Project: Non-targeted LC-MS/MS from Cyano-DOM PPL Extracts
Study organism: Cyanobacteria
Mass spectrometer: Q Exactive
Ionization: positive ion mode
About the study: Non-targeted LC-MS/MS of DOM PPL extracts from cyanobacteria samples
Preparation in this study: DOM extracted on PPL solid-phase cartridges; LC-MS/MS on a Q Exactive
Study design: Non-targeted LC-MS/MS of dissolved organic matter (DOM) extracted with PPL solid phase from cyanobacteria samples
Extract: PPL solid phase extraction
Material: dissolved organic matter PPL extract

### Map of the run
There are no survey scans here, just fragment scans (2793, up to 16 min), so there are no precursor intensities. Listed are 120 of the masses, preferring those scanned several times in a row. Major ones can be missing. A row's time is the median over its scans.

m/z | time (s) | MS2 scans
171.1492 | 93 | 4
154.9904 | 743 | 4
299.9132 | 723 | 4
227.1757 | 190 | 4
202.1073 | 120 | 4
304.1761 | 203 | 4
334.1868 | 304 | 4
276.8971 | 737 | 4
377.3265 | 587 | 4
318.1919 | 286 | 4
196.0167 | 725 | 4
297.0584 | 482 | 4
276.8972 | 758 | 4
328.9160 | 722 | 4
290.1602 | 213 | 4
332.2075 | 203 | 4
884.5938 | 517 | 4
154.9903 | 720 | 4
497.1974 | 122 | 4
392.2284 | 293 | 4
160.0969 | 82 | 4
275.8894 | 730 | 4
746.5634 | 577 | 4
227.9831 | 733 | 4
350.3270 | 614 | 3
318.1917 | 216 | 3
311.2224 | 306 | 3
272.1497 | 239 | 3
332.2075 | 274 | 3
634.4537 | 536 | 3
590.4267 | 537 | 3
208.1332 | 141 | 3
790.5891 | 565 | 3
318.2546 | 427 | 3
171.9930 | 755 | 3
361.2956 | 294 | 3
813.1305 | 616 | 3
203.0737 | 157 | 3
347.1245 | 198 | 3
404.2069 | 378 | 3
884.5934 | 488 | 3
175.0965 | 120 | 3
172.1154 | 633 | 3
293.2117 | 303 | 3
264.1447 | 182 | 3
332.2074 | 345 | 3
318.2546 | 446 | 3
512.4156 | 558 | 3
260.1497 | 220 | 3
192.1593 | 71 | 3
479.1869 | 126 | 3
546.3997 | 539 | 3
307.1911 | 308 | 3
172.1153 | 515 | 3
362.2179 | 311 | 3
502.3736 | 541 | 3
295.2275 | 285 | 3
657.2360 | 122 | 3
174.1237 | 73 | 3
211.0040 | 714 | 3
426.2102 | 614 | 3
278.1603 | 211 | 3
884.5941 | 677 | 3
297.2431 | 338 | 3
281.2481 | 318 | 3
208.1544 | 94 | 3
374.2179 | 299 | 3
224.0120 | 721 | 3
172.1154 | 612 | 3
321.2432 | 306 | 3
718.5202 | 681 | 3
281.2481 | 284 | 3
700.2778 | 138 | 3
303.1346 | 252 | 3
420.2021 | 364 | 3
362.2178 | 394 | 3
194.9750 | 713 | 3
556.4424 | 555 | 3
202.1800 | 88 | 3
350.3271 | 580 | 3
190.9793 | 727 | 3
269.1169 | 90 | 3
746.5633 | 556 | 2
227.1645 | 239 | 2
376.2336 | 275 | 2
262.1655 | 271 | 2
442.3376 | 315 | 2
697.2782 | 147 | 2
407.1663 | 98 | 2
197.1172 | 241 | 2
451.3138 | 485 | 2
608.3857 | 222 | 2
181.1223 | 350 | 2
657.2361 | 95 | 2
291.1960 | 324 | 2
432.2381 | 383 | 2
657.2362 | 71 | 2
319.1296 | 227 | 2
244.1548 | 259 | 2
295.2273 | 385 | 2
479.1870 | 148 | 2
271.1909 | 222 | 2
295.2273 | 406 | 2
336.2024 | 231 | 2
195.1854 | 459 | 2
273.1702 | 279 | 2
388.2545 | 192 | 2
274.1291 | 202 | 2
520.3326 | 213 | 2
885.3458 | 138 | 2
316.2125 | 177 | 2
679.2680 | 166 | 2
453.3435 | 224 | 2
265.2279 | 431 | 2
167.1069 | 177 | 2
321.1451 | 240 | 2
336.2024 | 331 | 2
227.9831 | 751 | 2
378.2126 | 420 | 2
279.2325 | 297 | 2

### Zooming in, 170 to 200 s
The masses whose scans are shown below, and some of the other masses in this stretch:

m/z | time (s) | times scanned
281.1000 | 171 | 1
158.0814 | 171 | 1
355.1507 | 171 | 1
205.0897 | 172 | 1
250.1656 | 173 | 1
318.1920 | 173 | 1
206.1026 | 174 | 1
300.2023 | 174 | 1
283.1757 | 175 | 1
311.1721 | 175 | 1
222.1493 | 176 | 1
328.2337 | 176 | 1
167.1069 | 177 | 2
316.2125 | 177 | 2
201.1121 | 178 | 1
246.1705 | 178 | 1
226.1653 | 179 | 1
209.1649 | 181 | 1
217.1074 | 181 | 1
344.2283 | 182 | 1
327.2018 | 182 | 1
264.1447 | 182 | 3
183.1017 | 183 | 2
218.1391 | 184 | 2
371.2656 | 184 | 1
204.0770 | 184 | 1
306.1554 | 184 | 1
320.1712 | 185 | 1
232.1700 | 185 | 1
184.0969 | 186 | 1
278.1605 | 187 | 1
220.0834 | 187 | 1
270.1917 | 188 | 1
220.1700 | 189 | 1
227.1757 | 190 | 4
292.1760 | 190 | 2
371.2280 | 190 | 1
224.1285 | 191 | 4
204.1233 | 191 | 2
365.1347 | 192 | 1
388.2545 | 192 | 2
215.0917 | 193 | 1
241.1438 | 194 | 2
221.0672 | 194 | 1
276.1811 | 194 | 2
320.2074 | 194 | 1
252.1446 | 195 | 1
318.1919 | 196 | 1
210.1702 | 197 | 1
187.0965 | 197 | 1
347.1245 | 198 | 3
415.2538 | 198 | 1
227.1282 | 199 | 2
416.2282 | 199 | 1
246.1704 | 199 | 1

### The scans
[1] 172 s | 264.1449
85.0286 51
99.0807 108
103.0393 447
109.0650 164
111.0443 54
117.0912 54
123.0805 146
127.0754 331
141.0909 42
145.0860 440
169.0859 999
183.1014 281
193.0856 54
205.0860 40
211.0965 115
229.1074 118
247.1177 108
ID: Ion formula C11H22NO6+; adduct and structure open.
Annotated peaks:
85.0286 = C4H5O2+
99.0807 = C6H11O+
103.0393 = C4H7O3+
109.0650 = C7H9O+
111.0443 = C6H7O2+
117.0912 = C6H13O2+
123.0805 = C8H11O+
127.0754 = C7H11O2+
141.0909 = C8H13O2+
145.0860 = C7H13O3+
169.0859 = C9H13O3+
183.1014 = C10H15O3+
193.0856 = C11H13O3+
211.0965 = C11H15O4+
229.1074 = C11H17O5+
247.1177 = C11H19O6+

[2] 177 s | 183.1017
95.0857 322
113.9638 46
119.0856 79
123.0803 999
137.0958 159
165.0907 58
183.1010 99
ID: Ion formula C10H15O3+; adduct and structure open.
Annotated peaks:
95.0857 = C7H11+
119.0856 = C9H11+
123.0803 = C8H11O+
137.0958 = C9H13O+
165.0907 = C10H13O2+
183.1010 = C10H15O3+ (precursor)

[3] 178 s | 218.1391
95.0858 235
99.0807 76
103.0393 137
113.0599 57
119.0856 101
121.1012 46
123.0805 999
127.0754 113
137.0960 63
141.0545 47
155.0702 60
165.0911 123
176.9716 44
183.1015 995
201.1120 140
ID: Ion formula C10H20NO4+; adduct and structure open.
Annotated peaks:
95.0858 = C7H11+
99.0807 = C6H11O+
103.0393 = C4H7O3+
113.0599 = C6H9O2+
119.0856 = C9H11+
121.1012 = C9H13+
123.0805 = C8H11O+
127.0754 = C7H11O2+
137.0960 = C9H13O+
141.0545 = C7H9O3+
155.0702 = C8H11O3+
165.0911 = C10H13O2+
183.1015 = C10H15O3+
201.1120 = C10H17O4+

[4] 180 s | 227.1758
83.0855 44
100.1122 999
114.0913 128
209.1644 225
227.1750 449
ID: Ion formula C12H23N2O2+; adduct and structure open.
Annotated peaks:
83.0855 = C6H11+
100.1122 = C6H14N+
114.0913 = C6H12NO+
209.1644 = C12H21N2O+
227.1750 = C12H23N2O2+ (precursor)

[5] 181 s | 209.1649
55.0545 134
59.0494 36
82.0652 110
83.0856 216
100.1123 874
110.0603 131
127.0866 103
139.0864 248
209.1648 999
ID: Ion formula C12H21N2O+; adduct and structure open.
Annotated peaks:
55.0545 = C4H7+
59.0494 = C3H7O+
82.0652 = C5H8N+
83.0856 = C6H11+
100.1123 = C6H14N+
110.0603 = C6H8NO+
127.0866 = C6H11N2O+
139.0864 = C7H11N2O+
209.1648 = C12H21N2O+ (precursor)

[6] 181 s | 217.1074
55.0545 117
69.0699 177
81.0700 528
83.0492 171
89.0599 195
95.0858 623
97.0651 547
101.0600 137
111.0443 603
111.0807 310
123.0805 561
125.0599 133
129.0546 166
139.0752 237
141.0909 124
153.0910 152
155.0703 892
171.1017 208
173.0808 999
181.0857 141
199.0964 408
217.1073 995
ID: Ion formula probably C10H17O5+.
Annotated peaks:
55.0545 = C4H7+
69.0699 = C5H9+
81.0700 = C6H9+
83.0492 = C5H7O+
89.0599 = C4H9O2+
95.0858 = C7H11+
97.0651 = C6H9O+
101.0600 = C5H9O2+
111.0443 = C6H7O2+
111.0807 = C7H11O+
123.0805 = C8H11O+
125.0599 = C7H9O2+
129.0546 = C6H9O3+
139.0752 = C8H11O2+
141.0909 = C8H13O2+
153.0910 = C9H13O2+
155.0703 = C8H11O3+
171.1017 = C9H15O3+
173.0808 = C8H13O4+
181.0857 = C10H13O3+
199.0964 = C10H15O4+
217.1073 = C10H17O5+ (precursor)

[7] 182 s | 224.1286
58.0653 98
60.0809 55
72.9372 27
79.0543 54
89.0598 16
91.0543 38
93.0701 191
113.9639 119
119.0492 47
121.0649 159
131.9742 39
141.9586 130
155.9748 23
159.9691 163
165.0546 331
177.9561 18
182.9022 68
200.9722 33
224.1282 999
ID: Ion formula C12H18NO3+; adduct and structure open.
Annotated peaks:
58.0653 = C3H8N+
60.0809 = C3H10N+
79.0543 = C6H7+
91.0543 = C7H7+
93.0701 = C7H9+
119.0492 = C8H7O+
121.0649 = C8H9O+
165.0546 = C9H9O3+
224.1282 = C12H18NO3+ (precursor)

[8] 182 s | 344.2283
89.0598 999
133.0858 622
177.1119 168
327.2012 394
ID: Best structure, with high confidence: heptaethylene glycol, OCCOCCOCCOCCOCCOCCOCCO (C14H30O8, [M+NH4]+). Likely class: Organooxygen compounds.
Annotated peaks:
89.0598 = C4H9O2+
133.0858 = C6H13O3+
177.1119 = C8H17O4+
327.2012 = C14H31O8+
Structure candidates for C14H30O8 [M+NH4]+, most likely first:
heptaethylene glycol, OCCOCCOCCOCCOCCOCCOCCO: 0.96
something else: 0.04

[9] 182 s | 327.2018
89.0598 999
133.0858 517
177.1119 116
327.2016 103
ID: Appears at about the same time as scan 8, and together they fit one molecule, C14H30O8, as [M+NH4]+ there and [M+H]+ here. The ion is then C14H31O8+.
Annotated peaks:
89.0598 = C4H9O2+
133.0858 = C6H13O3+
177.1119 = C8H17O4+
327.2016 = C14H31O8+ (precursor)

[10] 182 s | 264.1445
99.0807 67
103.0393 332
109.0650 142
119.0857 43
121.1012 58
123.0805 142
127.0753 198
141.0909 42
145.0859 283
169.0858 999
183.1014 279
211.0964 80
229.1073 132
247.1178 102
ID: Ion formula C11H22NO6+; adduct and structure open.
Annotated peaks:
99.0807 = C6H11O+
103.0393 = C4H7O3+
109.0650 = C7H9O+
119.0857 = C9H11+
121.1012 = C9H13+
123.0805 = C8H11O+
127.0753 = C7H11O2+
141.0909 = C8H13O2+
145.0859 = C7H13O3+
169.0858 = C9H13O3+
183.1014 = C10H15O3+
211.0964 = C11H15O4+
229.1073 = C11H17O5+
247.1178 = C11H19O6+

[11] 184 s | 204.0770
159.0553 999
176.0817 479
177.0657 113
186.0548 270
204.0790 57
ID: C10H10N3O2+; most likely C10H9N3O2 as [M+H]+. No structure assigned.
Annotated peaks:
159.0553 = C9H7N2O+
176.0817 = C9H10N3O+
177.0657 = C9H9N2O2+
204.0790 = C10H10N3O2+ (precursor)

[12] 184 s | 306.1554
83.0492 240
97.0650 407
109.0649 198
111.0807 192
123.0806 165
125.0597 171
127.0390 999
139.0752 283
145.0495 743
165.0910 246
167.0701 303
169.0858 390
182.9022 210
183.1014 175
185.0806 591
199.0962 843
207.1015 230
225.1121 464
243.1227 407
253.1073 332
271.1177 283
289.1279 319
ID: C13H24NO7+; most likely C13H20O7 as [M+NH4]+. No structure assigned.
Annotated peaks:
83.0492 = C5H7O+
97.0650 = C6H9O+
109.0649 = C7H9O+
111.0807 = C7H11O+
123.0806 = C8H11O+
125.0597 = C7H9O2+
127.0390 = C6H7O3+
139.0752 = C8H11O2+
145.0495 = C6H9O4+
165.0910 = C10H13O2+
167.0701 = C9H11O3+
169.0858 = C9H13O3+
183.1014 = C10H15O3+
185.0806 = C9H13O4+
199.0962 = C10H15O4+
207.1015 = C12H15O3+
225.1121 = C12H17O4+
243.1227 = C12H19O5+
253.1073 = C13H17O5+
271.1177 = C13H19O6+
289.1279 = C13H21O7+

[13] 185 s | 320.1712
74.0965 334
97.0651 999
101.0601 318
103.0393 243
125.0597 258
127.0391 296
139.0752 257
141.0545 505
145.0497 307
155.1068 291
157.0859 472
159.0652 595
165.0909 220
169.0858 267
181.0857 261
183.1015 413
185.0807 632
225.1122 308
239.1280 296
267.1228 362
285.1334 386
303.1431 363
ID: Ion formula C14H26NO7+; adduct and structure open.
Annotated peaks:
97.0651 = C6H9O+
101.0601 = C5H9O2+
103.0393 = C4H7O3+
125.0597 = C7H9O2+
127.0391 = C6H7O3+
139.0752 = C8H11O2+
141.0545 = C7H9O3+
145.0497 = C6H9O4+
155.1068 = C9H15O2+
157.0859 = C8H13O3+
159.0652 = C7H11O4+
165.0909 = C10H13O2+
169.0858 = C9H13O3+
183.1015 = C10H15O3+
185.0807 = C9H13O4+
225.1122 = C12H17O4+
239.1280 = C13H19O4+
267.1228 = C14H19O5+
285.1334 = C14H21O6+
303.1431 = C14H23O7+

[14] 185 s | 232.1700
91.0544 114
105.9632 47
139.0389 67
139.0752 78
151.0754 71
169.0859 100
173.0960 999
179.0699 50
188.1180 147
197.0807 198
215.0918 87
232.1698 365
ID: Ion formula C15H22NO+; adduct and structure open.
Annotated peaks:
91.0544 = C7H7+
173.0960 = C12H13O+
232.1698 = C15H22NO+ (precursor)

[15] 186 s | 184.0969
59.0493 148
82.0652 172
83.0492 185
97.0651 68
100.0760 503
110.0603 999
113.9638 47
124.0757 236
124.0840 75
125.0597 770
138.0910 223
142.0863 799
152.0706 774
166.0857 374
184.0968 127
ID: Ion formula C9H14NO3+; adduct and structure open.
Annotated peaks:
59.0493 = C3H7O+
82.0652 = C5H8N+
83.0492 = C5H7O+
97.0651 = C6H9O+
100.0760 = C5H10NO+
110.0603 = C6H8NO+
124.0757 = C7H10NO+
125.0597 = C7H9O2+
138.0910 = C8H12NO+
142.0863 = C7H12NO2+
152.0706 = C8H10NO2+
166.0857 = C9H12NO2+
184.0968 = C9H14NO3+ (precursor)

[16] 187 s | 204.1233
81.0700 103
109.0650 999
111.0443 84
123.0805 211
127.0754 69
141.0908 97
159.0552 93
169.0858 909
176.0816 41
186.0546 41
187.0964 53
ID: Ion formula C9H18NO4+; adduct and structure open. Likely class: Lactones.
Annotated peaks:
81.0700 = C6H9+
109.0650 = C7H9O+
111.0443 = C6H7O2+
123.0805 = C8H11O+
127.0754 = C7H11O2+
141.0908 = C8H13O2+
169.0858 = C9H13O3+
187.0964 = C9H15O4+

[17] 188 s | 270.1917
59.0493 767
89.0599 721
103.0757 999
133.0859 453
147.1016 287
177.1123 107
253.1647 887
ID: Best structure, with high confidence: 2,5,8,11,14-Pentaoxahexadecan-16-ol, COCCOCCOCCOCCOCCO (C11H24O6, [M+NH4]+).
Annotated peaks:
59.0493 = C3H7O+
89.0599 = C4H9O2+
103.0757 = C5H11O2+
133.0859 = C6H13O3+
147.1016 = C7H15O3+
177.1123 = C8H17O4+
253.1647 = C11H25O6+
Structure candidates for C11H24O6 [M+NH4]+, most likely first:
2,5,8,11,14-Pentaoxahexadecan-16-ol, COCCOCCOCCOCCOCCO: 0.94
something else: 0.06

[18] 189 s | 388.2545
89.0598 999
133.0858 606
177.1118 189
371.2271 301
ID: Best structure, with high confidence: Octaethylene glycol, OCCOCCOCCOCCOCCOCCOCCOCCO (C16H34O9, [M+NH4]+). Likely class: Organooxygen compounds.
Annotated peaks:
89.0598 = C4H9O2+
133.0858 = C6H13O3+
177.1118 = C8H17O4+
371.2271 = C16H35O9+
Structure candidates for C16H34O9 [M+NH4]+, most likely first:
Octaethylene glycol, OCCOCCOCCOCCOCCOCCOCCOCCO: 0.92
something else: 0.08

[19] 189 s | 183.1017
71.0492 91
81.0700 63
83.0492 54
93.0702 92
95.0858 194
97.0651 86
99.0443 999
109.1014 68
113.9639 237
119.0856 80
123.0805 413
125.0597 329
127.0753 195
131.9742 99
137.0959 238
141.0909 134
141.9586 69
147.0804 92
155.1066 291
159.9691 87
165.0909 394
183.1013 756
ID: Ion formula C10H15O3+; adduct and structure open.
Annotated peaks:
71.0492 = C4H7O+
81.0700 = C6H9+
83.0492 = C5H7O+
93.0702 = C7H9+
95.0858 = C7H11+
97.0651 = C6H9O+
99.0443 = C5H7O2+
109.1014 = C8H13+
119.0856 = C9H11+
123.0805 = C8H11O+
125.0597 = C7H9O2+
127.0753 = C7H11O2+
137.0959 = C9H13O+
141.0909 = C8H13O2+
147.0804 = C10H11O+
155.1066 = C9H15O2+
165.0909 = C10H13O2+
183.1013 = C10H15O3+ (precursor)

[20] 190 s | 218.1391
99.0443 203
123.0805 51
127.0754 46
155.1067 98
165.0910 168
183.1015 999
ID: Ion formula C10H20NO4+; adduct and structure open.
Annotated peaks:
99.0443 = C5H7O2+
123.0805 = C8H11O+
127.0754 = C7H11O2+
155.1067 = C9H15O2+
165.0910 = C10H13O2+
183.1015 = C10H15O3+

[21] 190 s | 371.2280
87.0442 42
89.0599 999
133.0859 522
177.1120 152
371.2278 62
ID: Appears at about the same time as scan 18, and the two masses fit one molecule, C16H34O9, as [M+NH4]+ there and [M+H]+ here. Best structure, with high confidence: Octaethylene glycol, OCCOCCOCCOCCOCCOCCOCCOCCO (C16H34O9, [M+H]+). Likely class: Organooxygen compounds.
Annotated peaks:
87.0442 = C4H7O2+
89.0599 = C4H9O2+
133.0859 = C6H13O3+
177.1120 = C8H17O4+
371.2278 = C16H35O9+ (precursor)
Structure candidates for C16H34O9 [M+H]+, most likely first:
Octaethylene glycol, OCCOCCOCCOCCOCCOCCOCCOCCO: 0.92
something else: 0.08

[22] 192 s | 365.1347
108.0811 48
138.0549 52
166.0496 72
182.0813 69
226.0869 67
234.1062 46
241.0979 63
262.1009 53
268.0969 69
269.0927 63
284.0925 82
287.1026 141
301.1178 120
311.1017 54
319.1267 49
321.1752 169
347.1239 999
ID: C17H21N2O7+; most likely C17H20N2O7 as [M+H]+. No structure assigned.
Annotated peaks:
108.0811 = C7H10N+
138.0549 = C7H8NO2+
166.0496 = C8H8NO3+
182.0813 = C9H12NO3+
226.0869 = C14H12NO2+
241.0979 = C14H13N2O2+
268.0969 = C16H14NO3+
269.0927 = C15H13N2O3+
284.0925 = C16H14NO4+
287.1026 = C15H15N2O4+
301.1178 = C16H17N2O4+
311.1017 = C17H15N2O4+
347.1239 = C17H19N2O6+

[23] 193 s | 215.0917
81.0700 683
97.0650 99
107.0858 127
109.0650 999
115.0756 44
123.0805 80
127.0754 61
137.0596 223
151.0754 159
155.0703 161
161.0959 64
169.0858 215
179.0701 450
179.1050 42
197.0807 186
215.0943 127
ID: C10H15O5+; most likely C10H14O5 as [M+H]+. No structure assigned.
Annotated peaks:
81.0700 = C6H9+
97.0650 = C6H9O+
107.0858 = C8H11+
109.0650 = C7H9O+
115.0756 = C6H11O2+
123.0805 = C8H11O+
127.0754 = C7H11O2+
137.0596 = C8H9O2+
151.0754 = C9H11O2+
155.0703 = C8H11O3+
169.0858 = C9H13O3+
179.0701 = C10H11O3+
197.0807 = C10H13O4+

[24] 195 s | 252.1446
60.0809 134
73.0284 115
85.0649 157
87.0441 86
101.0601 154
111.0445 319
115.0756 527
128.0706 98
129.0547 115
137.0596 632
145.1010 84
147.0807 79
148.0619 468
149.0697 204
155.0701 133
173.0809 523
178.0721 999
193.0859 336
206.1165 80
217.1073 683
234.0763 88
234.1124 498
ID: Ion formula C10H22NO6+; adduct and structure open.
Annotated peaks:
73.0284 = C3H5O2+
85.0649 = C5H9O+
87.0441 = C4H7O2+
101.0601 = C5H9O2+
111.0445 = C6H7O2+
115.0756 = C6H11O2+
129.0547 = C6H9O3+
137.0596 = C8H9O2+
155.0701 = C8H11O3+
173.0809 = C8H13O4+
178.0721 = C6H12NO5+
217.1073 = C10H17O5+

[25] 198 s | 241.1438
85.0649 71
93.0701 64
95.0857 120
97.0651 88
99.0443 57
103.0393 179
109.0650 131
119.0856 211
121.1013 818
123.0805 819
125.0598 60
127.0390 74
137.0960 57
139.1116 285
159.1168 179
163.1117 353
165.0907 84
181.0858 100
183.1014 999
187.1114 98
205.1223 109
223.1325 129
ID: Ion formula C13H21O4+; adduct and structure open.
Annotated peaks:
85.0649 = C5H9O+
93.0701 = C7H9+
95.0857 = C7H11+
97.0651 = C6H9O+
99.0443 = C5H7O2+
103.0393 = C4H7O3+
109.0650 = C7H9O+
119.0856 = C9H11+
121.1013 = C9H13+
123.0805 = C8H11O+
125.0598 = C7H9O2+
127.0390 = C6H7O3+
137.0960 = C9H13O+
139.1116 = C9H15O+
159.1168 = C12H15+
163.1117 = C11H15O+
165.0907 = C10H13O2+
181.0858 = C10H13O3+
183.1014 = C10H15O3+
187.1114 = C13H15O+
205.1223 = C13H17O2+
223.1325 = C13H19O3+

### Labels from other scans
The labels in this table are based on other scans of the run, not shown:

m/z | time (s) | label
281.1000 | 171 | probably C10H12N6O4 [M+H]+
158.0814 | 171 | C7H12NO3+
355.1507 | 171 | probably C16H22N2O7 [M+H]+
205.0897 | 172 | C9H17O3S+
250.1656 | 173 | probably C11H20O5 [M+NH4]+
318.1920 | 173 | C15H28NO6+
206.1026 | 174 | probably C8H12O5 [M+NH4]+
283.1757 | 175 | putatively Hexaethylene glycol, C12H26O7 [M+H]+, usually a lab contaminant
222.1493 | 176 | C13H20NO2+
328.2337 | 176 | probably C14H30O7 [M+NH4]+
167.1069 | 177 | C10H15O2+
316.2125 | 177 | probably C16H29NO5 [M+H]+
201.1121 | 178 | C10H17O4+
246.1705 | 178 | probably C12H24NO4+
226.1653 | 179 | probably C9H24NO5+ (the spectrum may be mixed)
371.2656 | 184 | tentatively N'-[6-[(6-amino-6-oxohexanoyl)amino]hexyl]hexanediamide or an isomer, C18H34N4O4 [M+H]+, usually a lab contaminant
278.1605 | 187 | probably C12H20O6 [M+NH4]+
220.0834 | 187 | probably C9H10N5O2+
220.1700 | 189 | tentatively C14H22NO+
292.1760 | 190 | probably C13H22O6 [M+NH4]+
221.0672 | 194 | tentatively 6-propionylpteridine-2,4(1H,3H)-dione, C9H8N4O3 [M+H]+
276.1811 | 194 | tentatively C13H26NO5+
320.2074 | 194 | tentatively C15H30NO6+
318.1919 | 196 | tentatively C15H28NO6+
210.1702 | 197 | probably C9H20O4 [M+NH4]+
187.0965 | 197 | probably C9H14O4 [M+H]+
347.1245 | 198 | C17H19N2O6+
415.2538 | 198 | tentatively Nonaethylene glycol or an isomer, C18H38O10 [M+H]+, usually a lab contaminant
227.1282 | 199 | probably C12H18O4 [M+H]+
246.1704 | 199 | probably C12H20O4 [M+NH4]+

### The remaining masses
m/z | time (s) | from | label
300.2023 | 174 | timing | probably [M+NH4]+ of the molecule that gives 283.1757 (putatively Hexaethylene glycol), usually a lab contaminant
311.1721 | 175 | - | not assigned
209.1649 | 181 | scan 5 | C12H21N2O+
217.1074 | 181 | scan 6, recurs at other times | tentatively C10H17O5+ (perhaps background, or a peak's tail)
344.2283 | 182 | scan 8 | heptaethylene glycol, C14H30O8 [M+NH4]+, usually a lab contaminant
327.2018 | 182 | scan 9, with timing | probably [M+H]+ of the molecule that gives 344.2283 (heptaethylene glycol), usually a lab contaminant
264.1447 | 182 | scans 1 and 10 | C11H22NO6+
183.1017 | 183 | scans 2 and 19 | C10H15O3+
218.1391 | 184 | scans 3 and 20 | C10H20NO4+
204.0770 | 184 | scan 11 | probably C10H9N3O2 [M+H]+
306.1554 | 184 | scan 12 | probably C13H20O7 [M+NH4]+
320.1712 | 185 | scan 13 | C14H26NO7+
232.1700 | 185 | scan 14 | C15H22NO+
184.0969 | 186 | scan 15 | C9H14NO3+
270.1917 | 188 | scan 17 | 2,5,8,11,14-Pentaoxahexadecan-16-ol, C11H24O6 [M+NH4]+, usually a lab contaminant
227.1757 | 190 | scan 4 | C12H23N2O2+
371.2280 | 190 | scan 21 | Octaethylene glycol, C16H34O9 [M+H]+, usually a lab contaminant
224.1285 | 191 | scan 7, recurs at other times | C12H18NO3+ (perhaps background, or a peak's tail)
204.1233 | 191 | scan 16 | C9H18NO4+
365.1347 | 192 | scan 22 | probably C17H20N2O7 [M+H]+
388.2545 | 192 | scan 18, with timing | probably [M+NH4]+ of the molecule that gives 371.2280 (Octaethylene glycol), usually a lab contaminant
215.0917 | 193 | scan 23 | probably C10H14O5 [M+H]+
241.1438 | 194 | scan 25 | C13H21O4+
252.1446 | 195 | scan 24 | C10H22NO6+
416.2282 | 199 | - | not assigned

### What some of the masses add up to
- At 175 s, 2 masses probably come from one molecule, putatively Hexaethylene glycol (C12H26O7), usually a lab contaminant: 283.1757 [M+H]+ and 300.2023 [M+NH4]+.
- At 182 s, 2 masses probably come from one molecule, heptaethylene glycol (C14H30O8), usually a lab contaminant: 344.2283 [M+NH4]+ and 327.2018 [M+H]+.
- At 190 s, 2 masses probably come from one molecule, Octaethylene glycol (C16H34O9), usually a lab contaminant: 371.2280 [M+H]+ and 388.2545 [M+NH4]+.